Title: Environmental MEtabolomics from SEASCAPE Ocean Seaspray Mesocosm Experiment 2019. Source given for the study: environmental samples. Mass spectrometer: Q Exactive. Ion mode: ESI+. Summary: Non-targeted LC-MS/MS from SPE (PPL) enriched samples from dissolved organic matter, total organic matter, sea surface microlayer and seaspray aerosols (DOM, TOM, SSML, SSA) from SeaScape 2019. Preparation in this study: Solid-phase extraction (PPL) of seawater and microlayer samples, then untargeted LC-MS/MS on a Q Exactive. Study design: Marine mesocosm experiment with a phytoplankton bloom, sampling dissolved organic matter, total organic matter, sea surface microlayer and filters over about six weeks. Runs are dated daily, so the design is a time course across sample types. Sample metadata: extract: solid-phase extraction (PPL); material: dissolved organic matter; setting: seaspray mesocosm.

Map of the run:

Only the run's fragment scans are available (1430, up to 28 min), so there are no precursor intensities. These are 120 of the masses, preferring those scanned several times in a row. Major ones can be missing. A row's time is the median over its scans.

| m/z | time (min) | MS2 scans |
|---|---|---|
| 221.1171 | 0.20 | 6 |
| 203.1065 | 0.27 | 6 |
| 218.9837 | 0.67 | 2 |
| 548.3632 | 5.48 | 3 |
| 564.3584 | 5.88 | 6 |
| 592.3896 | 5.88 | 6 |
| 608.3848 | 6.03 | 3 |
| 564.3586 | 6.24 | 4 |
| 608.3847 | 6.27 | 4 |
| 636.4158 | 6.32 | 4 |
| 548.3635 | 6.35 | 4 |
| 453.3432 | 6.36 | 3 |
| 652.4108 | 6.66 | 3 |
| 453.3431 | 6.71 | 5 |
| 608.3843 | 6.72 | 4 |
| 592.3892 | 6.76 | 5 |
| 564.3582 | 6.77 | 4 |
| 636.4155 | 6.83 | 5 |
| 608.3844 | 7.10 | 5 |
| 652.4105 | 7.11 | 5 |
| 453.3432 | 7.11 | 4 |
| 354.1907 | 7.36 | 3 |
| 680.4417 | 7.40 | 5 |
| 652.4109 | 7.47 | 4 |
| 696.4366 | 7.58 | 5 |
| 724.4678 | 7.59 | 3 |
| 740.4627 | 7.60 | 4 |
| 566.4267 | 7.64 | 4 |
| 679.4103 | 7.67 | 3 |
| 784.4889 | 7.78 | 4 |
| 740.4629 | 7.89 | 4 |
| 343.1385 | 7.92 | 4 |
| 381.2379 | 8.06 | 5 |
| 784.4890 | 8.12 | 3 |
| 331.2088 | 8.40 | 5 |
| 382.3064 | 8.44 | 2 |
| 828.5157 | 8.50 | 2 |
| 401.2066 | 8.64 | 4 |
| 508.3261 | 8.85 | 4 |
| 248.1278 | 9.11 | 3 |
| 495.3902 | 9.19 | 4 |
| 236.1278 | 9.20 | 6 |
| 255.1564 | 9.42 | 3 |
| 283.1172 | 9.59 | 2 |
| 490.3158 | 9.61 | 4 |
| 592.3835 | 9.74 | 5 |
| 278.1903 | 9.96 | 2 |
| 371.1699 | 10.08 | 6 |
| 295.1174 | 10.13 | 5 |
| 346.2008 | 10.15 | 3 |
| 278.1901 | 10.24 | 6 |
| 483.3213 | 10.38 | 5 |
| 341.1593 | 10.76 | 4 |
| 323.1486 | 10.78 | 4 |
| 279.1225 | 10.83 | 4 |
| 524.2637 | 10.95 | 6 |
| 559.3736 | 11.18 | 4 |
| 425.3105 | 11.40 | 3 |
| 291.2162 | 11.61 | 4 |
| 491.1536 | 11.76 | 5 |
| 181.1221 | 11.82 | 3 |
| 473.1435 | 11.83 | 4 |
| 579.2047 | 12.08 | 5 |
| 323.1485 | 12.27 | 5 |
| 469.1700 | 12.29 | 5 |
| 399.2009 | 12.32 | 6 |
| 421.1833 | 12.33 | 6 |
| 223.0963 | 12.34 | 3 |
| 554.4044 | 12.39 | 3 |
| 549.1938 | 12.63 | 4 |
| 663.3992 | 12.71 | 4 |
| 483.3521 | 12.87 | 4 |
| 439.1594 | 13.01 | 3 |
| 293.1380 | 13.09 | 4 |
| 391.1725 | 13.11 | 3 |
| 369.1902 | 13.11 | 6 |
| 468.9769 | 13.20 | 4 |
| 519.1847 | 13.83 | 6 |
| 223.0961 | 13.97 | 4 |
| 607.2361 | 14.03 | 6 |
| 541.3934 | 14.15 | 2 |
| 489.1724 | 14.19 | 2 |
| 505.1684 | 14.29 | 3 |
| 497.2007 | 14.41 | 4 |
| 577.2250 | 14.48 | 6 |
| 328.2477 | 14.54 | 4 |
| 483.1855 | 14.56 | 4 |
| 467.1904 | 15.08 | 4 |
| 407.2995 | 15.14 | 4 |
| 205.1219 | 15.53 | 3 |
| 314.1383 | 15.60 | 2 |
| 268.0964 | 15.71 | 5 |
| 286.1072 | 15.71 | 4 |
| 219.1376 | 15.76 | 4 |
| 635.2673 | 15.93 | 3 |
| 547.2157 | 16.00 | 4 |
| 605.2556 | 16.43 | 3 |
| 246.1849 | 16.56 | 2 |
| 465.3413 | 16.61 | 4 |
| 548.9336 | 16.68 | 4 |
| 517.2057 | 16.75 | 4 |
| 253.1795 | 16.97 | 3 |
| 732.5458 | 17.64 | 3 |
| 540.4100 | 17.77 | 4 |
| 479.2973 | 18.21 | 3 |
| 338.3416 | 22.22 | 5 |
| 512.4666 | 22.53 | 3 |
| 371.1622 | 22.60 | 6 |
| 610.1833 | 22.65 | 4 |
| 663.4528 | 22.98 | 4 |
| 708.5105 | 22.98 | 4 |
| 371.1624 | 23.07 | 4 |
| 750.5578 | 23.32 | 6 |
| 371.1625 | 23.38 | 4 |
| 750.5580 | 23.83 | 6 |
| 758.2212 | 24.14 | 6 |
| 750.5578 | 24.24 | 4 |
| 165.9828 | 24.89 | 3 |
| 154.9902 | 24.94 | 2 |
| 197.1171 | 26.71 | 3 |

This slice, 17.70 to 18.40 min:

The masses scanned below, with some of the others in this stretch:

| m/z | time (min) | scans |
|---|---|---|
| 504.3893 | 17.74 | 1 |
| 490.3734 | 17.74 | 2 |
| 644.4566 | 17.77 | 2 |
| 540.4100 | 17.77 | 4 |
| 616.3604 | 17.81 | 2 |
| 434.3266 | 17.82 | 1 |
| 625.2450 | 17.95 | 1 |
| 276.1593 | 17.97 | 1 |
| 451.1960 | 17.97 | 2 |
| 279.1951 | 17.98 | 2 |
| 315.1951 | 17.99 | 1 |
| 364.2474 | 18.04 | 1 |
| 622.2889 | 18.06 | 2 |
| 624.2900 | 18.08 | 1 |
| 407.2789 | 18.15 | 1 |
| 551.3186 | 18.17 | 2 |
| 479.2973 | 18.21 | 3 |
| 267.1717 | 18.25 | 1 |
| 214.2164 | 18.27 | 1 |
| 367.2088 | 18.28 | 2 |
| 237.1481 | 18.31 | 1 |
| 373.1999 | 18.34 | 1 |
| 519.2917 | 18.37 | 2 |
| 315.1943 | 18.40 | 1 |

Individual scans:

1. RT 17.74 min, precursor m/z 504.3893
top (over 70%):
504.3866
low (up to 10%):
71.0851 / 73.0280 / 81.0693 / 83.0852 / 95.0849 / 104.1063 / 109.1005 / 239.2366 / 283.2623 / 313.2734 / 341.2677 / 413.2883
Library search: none. Tentative formulas, best first: C27H54NO7+ 0.78. Assuming C27H54NO7+: fragment formulas: 341.2677 C20H37O4+, 313.2734 C19H37O3+, 283.2623 C18H35O2+, 239.2366 C16H31O+, 109.1005 C8H13+, 95.0849 C7H11+, 83.0852 C6H11+, 81.0693 C6H9+, 73.0280 C3H5O2+, 71.0851 C5H11+.

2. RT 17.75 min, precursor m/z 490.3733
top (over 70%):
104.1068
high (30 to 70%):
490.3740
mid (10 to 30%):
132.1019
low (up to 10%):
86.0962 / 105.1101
Likely LDGCC 16:0, CCCCCCCCCCCCCCCC(=O)OCC(O)COC(OCC[N+](C)(C)C)C(=O)[O-] or a close isomer (C26H51NO7, [M+H]+).
Peak formulas, by exact mass: 490.3740 = C26H52NO7+ (precursor); 132.1019 = C6H14NO2+; 104.1068 = C5H14NO+

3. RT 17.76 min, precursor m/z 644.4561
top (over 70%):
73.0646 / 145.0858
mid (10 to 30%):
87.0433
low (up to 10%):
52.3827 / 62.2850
C31H66NO12+; most likely C31H62O12 as [M+NH4]+. No structure assigned.
Peak formulas, by exact mass: 145.0858 = C7H13O3+; 87.0433 = C4H7O2+; 73.0646 = C4H9O+

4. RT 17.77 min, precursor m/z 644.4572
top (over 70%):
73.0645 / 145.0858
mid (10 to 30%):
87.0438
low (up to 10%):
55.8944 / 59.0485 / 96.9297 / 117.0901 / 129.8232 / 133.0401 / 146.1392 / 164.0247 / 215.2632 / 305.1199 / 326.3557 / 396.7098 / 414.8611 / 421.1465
C31H66NO12+; most likely C31H62O12 as [M+NH4]+. No structure assigned.
Peak formulas, by exact mass: 145.0858 = C7H13O3+; 87.0438 = C4H7O2+; 73.0645 = C4H9O+; 59.0485 = C3H7O+

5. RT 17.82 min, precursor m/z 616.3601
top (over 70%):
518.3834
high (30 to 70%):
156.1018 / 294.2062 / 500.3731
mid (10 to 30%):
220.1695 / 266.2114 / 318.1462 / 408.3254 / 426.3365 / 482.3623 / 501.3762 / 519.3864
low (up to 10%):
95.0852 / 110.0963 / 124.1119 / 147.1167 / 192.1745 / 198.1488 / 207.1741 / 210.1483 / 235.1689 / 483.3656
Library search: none. Tentative formulas, best first: C33H55KNO7+ 0.10. Mass differences fit H3PO4 to 518.3834. By mass alone: 156.1018 C8H14NO2+, 124.1119 C8H14N+, 95.0852 C7H11+.

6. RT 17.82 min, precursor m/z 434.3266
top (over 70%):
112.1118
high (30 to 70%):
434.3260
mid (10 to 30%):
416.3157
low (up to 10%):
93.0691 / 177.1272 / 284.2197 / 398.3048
Composition C26H44NO4+; not identified further. Class: Steroids and steroid derivatives.
Peak formulas, by exact mass: 434.3260 = C26H44NO4+ (precursor); 416.3157 = C26H42NO3+ (H2O lost); 398.3048 = C26H40NO2+ (2 H2O lost); 112.1118 = C7H14N+

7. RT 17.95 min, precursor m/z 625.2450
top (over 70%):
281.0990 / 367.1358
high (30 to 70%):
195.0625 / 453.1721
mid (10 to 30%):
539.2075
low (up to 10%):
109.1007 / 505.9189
Tentatively CC1CC(=O)OC(C)CC(=O)OC(C)CC(=O)OC(C)CC(=O)OC(C)CC(=O)OC(C)CC(=O)OC(C)CC(=O)O1 (C28H42O14, [M+Na]+). Class: Carboxylic acids and derivatives.
Possible structures for C28H42O14 [M+Na]+ (probability): CC1CC(=O)OC(C)CC(=O)OC(C)CC(=O)OC(C)CC(=O)OC(C)CC(=O)OC(C)CC(=O)OC(C)CC(=O)O1: 59%; CCC1OC(=O)C(CC)OC(=O)C(CC)OC(=O)C(CC)OC(=O)C(CC)OC(=O)C(CC)OC(=O)C(CC)OC1=O: 6%; none of these: 35%
Peak formulas, by exact mass: 539.2075 = C24H36NaO12+ (C4H6O2 lost); 453.1721 = C20H30NaO10+ (C8H12O4 lost); 367.1358 = C16H24NaO8+; 281.0990 = C12H18NaO6+; 195.0625 = C8H12NaO4+

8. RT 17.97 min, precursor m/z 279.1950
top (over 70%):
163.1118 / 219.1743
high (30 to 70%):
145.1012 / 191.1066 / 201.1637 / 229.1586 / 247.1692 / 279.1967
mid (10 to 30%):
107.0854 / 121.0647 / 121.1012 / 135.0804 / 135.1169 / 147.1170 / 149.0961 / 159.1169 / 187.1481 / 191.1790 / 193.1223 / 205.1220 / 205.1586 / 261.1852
Composition C17H27O3+; not identified further.
Peak formulas, by exact mass: 279.1967 = C17H27O3+ (precursor); 261.1852 = C17H25O2+ (H2O lost); 247.1692 = C16H23O2+ (CH4O lost); 229.1586 = C16H21O+; 219.1743 = C15H23O+ (C2H4O2 lost); 205.1586 = C14H21O+ (C3H6O2 lost); 205.1220 = C13H17O2+ (C4H10O lost); 201.1637 = C15H21+ (C2H6O3 lost); 193.1223 = C12H17O2+ (C5H10O lost); 191.1790 = C14H23+ (C3H4O3 lost); 191.1066 = C12H15O2+ (C5H12O lost); 187.1481 = C14H19+ (C3H8O3 lost); 163.1118 = C11H15O+ (C6H12O2 lost); 159.1169 = C12H15+ (C5H12O3 lost); 149.0961 = C10H13O+ (C7H14O2 lost); 147.1170 = C11H15+ (C6H12O3 lost); 145.1012 = C11H13+ (C6H14O3 lost); 135.1169 = C10H15+ (C7H12O3 lost); 135.0804 = C9H11O+ (C8H16O2 lost); 121.1012 = C9H13+ (C8H14O3 lost); 121.0647 = C8H9O+ (C9H18O2 lost); 107.0854 = C8H11+ (C9H16O3 lost)

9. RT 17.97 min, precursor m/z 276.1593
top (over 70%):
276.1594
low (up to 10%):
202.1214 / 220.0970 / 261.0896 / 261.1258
Composition C16H22NO3+; not identified further.
Peak formulas, by exact mass: 276.1594 = C16H22NO3+ (precursor); 220.0970 = C12H14NO3+ (C4H8 lost); 202.1214 = C13H16NO+ (C3H6O2 lost)

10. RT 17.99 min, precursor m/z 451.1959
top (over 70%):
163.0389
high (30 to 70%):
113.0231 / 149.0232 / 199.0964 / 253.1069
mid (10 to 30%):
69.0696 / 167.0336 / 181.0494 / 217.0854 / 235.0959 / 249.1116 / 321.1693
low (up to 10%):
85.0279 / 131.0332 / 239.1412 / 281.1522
Composition C23H31O9+; not identified further. Class: Benzene and substituted derivatives.
Peak formulas, by exact mass: 321.1693 = C18H25O5+ (C5H6O4 lost); 253.1069 = C13H17O5+ (C10H14O4 lost); 249.1116 = C14H17O4+; 235.0959 = C13H15O4+; 217.0854 = C13H13O3+; 199.0964 = C10H15O4+; 181.0494 = C9H9O4+; 167.0336 = C8H7O4+; 163.0389 = C9H7O3+; 149.0232 = C8H5O3+; 113.0231 = C5H5O3+; 69.0696 = C5H9+

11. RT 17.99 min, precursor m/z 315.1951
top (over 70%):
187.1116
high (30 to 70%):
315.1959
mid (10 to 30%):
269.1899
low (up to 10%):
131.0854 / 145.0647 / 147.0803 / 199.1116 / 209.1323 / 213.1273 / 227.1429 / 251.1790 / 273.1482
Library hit: 1,4a-dimethyl-9-oxo-7-propan-2-yl-3,4,10,10a-tetrahydro-2H-phenanthrene-1-carboxylic acid; C20H26O3; [M+H]+; CC(C)c1ccc2c(c1)C(=O)CC1C(C)(C(=O)O)CCCC21C. Compound class: Lipids and lipid-like molecules / Prenol lipids.
Peak formulas, by exact mass: 315.1959 = C20H27O3+ (precursor); 273.1482 = C17H21O3+ (C3H6 lost); 269.1899 = C19H25O+ (CH2O2 lost); 251.1790 = C19H23+ (CH2O2 + H2O lost); 227.1429 = C16H19O+ (C4H8O2 lost); 213.1273 = C15H17O+ (C5H10O2 lost); 209.1323 = C16H17+ (C4H10O3 lost); 199.1116 = C14H15O+ (C6H12O2 lost); 187.1116 = C13H15O+ (C7H12O2 lost); 147.0803 = C10H11O+ (C10H16O2 lost); 145.0647 = C10H9O+ (C10H18O2 lost); 131.0854 = C10H11+ (C10H16O3 lost)

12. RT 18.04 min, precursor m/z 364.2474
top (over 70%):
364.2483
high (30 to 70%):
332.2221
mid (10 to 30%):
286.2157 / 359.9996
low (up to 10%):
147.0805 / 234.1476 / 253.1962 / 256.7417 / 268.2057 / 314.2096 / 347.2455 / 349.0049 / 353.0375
Best ion formula, uncertain: C21H34NO4+.
Peak formulas, by exact mass: 364.2483 = C21H34NO4+ (precursor); 332.2221 = C20H30NO3+ (CH4O lost); 286.2157 = C19H28NO+ (C2H6O3 lost); 268.2057 = C19H26N+; 234.1476 = C14H20NO2+ (C7H14O2 lost); 147.0805 = C10H11O+

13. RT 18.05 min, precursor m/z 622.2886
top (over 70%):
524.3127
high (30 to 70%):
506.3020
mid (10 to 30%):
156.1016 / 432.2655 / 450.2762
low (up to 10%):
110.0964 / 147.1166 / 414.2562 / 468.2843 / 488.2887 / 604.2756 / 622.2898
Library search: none. No formula scored well. Mass differences fit H3PO4 to 524.3127. By mass alone: 156.1016 C8H14NO2+.

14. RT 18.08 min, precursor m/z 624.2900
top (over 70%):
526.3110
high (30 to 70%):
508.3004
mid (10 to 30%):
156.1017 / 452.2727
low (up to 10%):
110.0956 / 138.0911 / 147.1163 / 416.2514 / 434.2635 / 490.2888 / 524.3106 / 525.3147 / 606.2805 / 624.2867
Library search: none. Tentative formulas, best first: C29H48NNaO10P+ 0.27. By mass alone: 156.1017 C8H14NO2+.

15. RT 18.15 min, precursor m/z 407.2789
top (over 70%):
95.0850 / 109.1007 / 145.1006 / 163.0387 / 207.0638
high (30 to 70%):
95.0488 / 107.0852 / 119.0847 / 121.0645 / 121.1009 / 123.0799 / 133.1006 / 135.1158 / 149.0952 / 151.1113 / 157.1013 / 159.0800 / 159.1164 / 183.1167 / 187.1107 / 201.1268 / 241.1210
C24H39O5+; most likely C24H38O5 as [M+H]+. No structure assigned.
Peak formulas, by exact mass: 201.1268 = C14H17O+; 187.1107 = C13H15O+; 183.1167 = C14H15+; 163.0387 = C9H7O3+; 159.1164 = C12H15+; 159.0800 = C11H11O+; 157.1013 = C12H13+; 151.1113 = C10H15O+; 149.0952 = C10H13O+; 145.1006 = C11H13+; 135.1158 = C10H15+; 133.1006 = C10H13+; 123.0799 = C8H11O+; 121.1009 = C9H13+; 121.0645 = C8H9O+; 119.0847 = C9H11+; 109.1007 = C8H13+; 107.0852 = C8H11+; 95.0850 = C7H11+; 95.0488 = C6H7O+

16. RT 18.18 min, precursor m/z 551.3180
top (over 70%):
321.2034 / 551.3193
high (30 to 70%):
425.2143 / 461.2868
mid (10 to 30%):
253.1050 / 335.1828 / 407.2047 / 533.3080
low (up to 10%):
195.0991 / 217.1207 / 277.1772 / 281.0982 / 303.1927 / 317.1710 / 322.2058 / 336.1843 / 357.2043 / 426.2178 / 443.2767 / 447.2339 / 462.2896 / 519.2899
C28H48NaO9+; most likely C28H48O9 as [M+Na]+. No structure assigned.
Peak formulas, by exact mass: 551.3193 = C28H48NaO9+ (precursor); 533.3080 = C28H46NaO8+ (H2O lost); 461.2868 = C25H42NaO6+ (C3H6O3 lost); 447.2339 = C23H36NaO7+ (C5H12O2 lost); 443.2767 = C25H40NaO5+ (C3H8O4 lost); 425.2143 = C20H34NaO8+ (C8H14O lost); 335.1828 = C17H28NaO5+; 321.2034 = C17H30NaO4+; 317.1710 = C17H26NaO4+; 303.1927 = C17H28NaO3+; 281.0982 = C12H18NaO6+; 253.1050 = C11H18NaO5+; 195.0991 = C9H16NaO3+

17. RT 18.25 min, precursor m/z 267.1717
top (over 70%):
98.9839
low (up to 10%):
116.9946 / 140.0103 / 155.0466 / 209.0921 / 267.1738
Tentatively Tributyl phosphate, CCCCOP(=O)(OCCCC)OCCCC (C12H27O4P, [M+H]+). This scan alone may not settle the call.
Possible structures for C12H27O4P [M+H]+ (probability): Tributyl phosphate, CCCCOP(=O)(OCCCC)OCCCC: 62%; Triisobutyl phosphate, CC(C)COP(=O)(OCC(C)C)OCC(C)C: 3%; none of these: 35%
Peak formulas, by exact mass: 267.1738 = C12H28O4P+ (precursor); 98.9839 = H4O4P+ (C12H24 lost)

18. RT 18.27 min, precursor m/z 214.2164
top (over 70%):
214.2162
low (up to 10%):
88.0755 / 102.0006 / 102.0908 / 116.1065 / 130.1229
C13H28NO+; most likely C13H27NO as [M+H]+. No structure assigned.
Possible structures for C13H27NO [M+H]+ (probability): N-methyldodecanamide, CCCCCCCCCCCC(=O)NC: 13%; Tridecanamide, CCCCCCCCCCCCC(N)=O: 10%; none of these: 77%
Peak formulas, by exact mass: 214.2162 = C13H28NO+ (precursor); 130.1229 = C7H16NO+ (C6H12 lost); 116.1065 = C6H14NO+ (C7H14 lost); 102.0908 = C5H12NO+ (C8H16 lost); 88.0755 = C4H10NO+ (C9H18 lost)

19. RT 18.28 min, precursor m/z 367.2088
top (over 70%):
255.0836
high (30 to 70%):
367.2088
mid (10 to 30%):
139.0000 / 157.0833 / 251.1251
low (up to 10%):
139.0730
C18H32NaO6+; most likely C18H32O6 as [M+Na]+. No structure assigned. Class: Fatty Acyls.
Peak formulas, by exact mass: 367.2088 = C18H32NaO6+ (precursor); 255.0836 = C10H16NaO6+ (C8H16 lost); 251.1251 = C12H20NaO4+ (C6H12O2 lost); 157.0833 = C6H14NaO3+; 139.0730 = C6H12NaO2+; 139.0000 = C4H4NaO4+

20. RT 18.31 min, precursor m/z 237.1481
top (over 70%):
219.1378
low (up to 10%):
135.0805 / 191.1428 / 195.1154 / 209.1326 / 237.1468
C14H21O3+; most likely C14H20O3 as [M+H]+. No structure assigned.
Possible structures for C14H20O3 [M+H]+ (probability): CCCC=CC=CC1=C(CO)C(=O)CC(O)C1: 6%; Xeromphalinone C, CC1(C)CC2CC3(O)CC(=O)C(CO)=C3C2C1: 4%; CCCCCc1oc(C=CC(=O)O)c(C)c1C (in silico): 4%; CC(C)C1CCC(=O)C2=C1C(=O)C(C)(O)CC2: 3%; none of these: 83%
Peak formulas, by exact mass: 237.1468 = C14H21O3+ (precursor); 219.1378 = C14H19O2+ (H2O lost)

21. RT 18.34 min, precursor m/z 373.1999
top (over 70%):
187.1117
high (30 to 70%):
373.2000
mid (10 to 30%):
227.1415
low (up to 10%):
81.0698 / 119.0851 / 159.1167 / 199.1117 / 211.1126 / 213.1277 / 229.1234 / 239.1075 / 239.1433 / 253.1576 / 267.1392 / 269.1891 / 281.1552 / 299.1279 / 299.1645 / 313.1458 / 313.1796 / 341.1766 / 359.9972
Composition C22H29O5+; not identified further.
Peak formulas, by exact mass: 373.2000 = C22H29O5+ (precursor); 313.1796 = C20H25O3+ (C2H4O2 lost); 299.1645 = C19H23O3+ (C3H6O2 lost); 299.1279 = C18H19O4+ (C4H10O lost); 269.1891 = C19H25O+ (C3H4O4 lost); 253.1576 = C18H21O+ (C4H8O4 lost); 239.1433 = C17H19O+ (C5H10O4 lost); 213.1277 = C15H17O+ (C7H12O4 lost); 199.1117 = C14H15O+ (C8H14O4 lost); 187.1117 = C13H15O+ (C9H14O4 lost); 159.1167 = C12H15+; 119.0851 = C9H11+; 81.0698 = C6H9+

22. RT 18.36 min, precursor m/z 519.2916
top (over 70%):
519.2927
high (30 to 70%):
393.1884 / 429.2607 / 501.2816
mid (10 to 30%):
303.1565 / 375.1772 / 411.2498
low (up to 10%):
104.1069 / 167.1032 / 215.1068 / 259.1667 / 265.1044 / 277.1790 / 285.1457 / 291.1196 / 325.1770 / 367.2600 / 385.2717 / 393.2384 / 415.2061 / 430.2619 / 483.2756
C27H44NaO8+; most likely C27H44O8 as [M+Na]+. No structure assigned.
Peak formulas, by exact mass: 519.2927 = C27H44NaO8+ (precursor); 501.2816 = C27H42NaO7+ (H2O lost); 429.2607 = C24H38NaO5+ (C3H6O3 lost); 411.2498 = C24H36NaO4+ (C3H8O4 lost); 393.1884 = C19H30NaO7+ (C8H14O lost); 375.1772 = C19H28NaO6+ (C8H16O2 lost); 367.2600 = C23H36NaO2+ (C4H8O6 lost); 325.1770 = C19H26NaO3+ (C8H18O5 lost); 303.1565 = C16H24NaO4+; 291.1196 = C14H20NaO5+; 285.1457 = C16H22NaO3+; 277.1790 = C17H25O3+; 265.1044 = C12H18NaO5+; 259.1667 = C15H24NaO2+

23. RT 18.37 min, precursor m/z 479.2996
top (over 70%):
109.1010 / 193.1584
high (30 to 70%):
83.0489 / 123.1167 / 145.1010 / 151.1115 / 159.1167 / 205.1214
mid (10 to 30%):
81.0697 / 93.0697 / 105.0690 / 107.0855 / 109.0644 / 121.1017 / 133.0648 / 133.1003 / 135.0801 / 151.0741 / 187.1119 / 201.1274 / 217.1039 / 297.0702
Composition C27H43O7+; not identified further.
Possible structures for C27H42O7 [M+H]+ (probability): CC=CCCC1CC=CC(O)C(C)(C)C(=O)C(C)C=C(C)C2(C)CC(O)CC(O)(CC(=O)O1)O2: 7%; 20,21-didehydroacutiphycin, CC=CCCC1CC=C(C)C(O)C(C)(C)C(=O)C(C)C=C(C)C2CC(O)CC(O)(CC(=O)O1)O2: 7%; none of these: 86%
Peak formulas, by exact mass: 205.1214 = C13H17O2+; 201.1274 = C14H17O+; 193.1584 = C13H21O+; 187.1119 = C13H15O+; 159.1167 = C12H15+; 151.1115 = C10H15O+; 151.0741 = C9H11O2+; 145.1010 = C11H13+; 135.0801 = C9H11O+; 133.1003 = C10H13+; 133.0648 = C9H9O+; 123.1167 = C9H15+; 121.1017 = C9H13+; 109.1010 = C8H13+; 109.0644 = C7H9O+; 107.0855 = C8H11+; 105.0690 = C8H9+; 93.0697 = C7H9+; 83.0489 = C5H7O+; 81.0697 = C6H9+

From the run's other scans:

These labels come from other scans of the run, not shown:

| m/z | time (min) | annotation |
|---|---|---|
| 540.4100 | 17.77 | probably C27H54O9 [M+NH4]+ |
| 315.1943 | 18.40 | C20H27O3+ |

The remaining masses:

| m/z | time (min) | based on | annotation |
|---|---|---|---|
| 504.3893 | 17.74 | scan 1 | unassigned |
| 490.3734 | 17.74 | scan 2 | likely LDGCC 16:0 or an isomer, C26H51NO7 [M+H]+ |
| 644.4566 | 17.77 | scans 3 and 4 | probably C31H62O12 [M+NH4]+ |
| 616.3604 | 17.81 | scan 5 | unassigned |
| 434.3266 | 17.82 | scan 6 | C26H44NO4+ |
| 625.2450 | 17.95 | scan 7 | tentatively CC1CC(=O)OC(C)CC(=O)OC(C)CC(=O)OC(C)CC(=O)OC(C)CC(=O)OC(C)CC(=O)OC(C)CC(=O)O1, C28H42O14 [M+Na]+, usually a lab contaminant |
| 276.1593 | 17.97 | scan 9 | C16H22NO3+ |
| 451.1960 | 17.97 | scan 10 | C23H31O9+ |
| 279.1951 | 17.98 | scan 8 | C17H27O3+ |
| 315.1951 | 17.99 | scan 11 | putatively 1,4a-dimethyl-9-oxo-7-propan-2-yl-3,4,10,10a-tetrahydro-2H-phenanthrene-1-carboxylic acid, C20H26O3 [M+H]+ |
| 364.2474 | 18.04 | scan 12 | tentatively C21H34NO4+ |
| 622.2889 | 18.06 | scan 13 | unassigned |
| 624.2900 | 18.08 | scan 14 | unassigned |
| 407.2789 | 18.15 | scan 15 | probably C24H38O5 [M+H]+ |
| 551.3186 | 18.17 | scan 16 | probably C28H48O9 [M+Na]+ |
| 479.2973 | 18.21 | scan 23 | C27H43O7+ |
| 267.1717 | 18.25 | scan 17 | tentatively Tributyl phosphate, C12H27O4P [M+H]+, usually a lab contaminant |
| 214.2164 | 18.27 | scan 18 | probably C13H27NO [M+H]+ |
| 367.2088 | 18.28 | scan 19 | probably C18H32O6 [M+Na]+ |
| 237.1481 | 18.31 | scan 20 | probably C14H20O3 [M+H]+ |
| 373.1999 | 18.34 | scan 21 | C22H29O5+ |
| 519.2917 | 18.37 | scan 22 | probably C27H44O8 [M+Na]+ |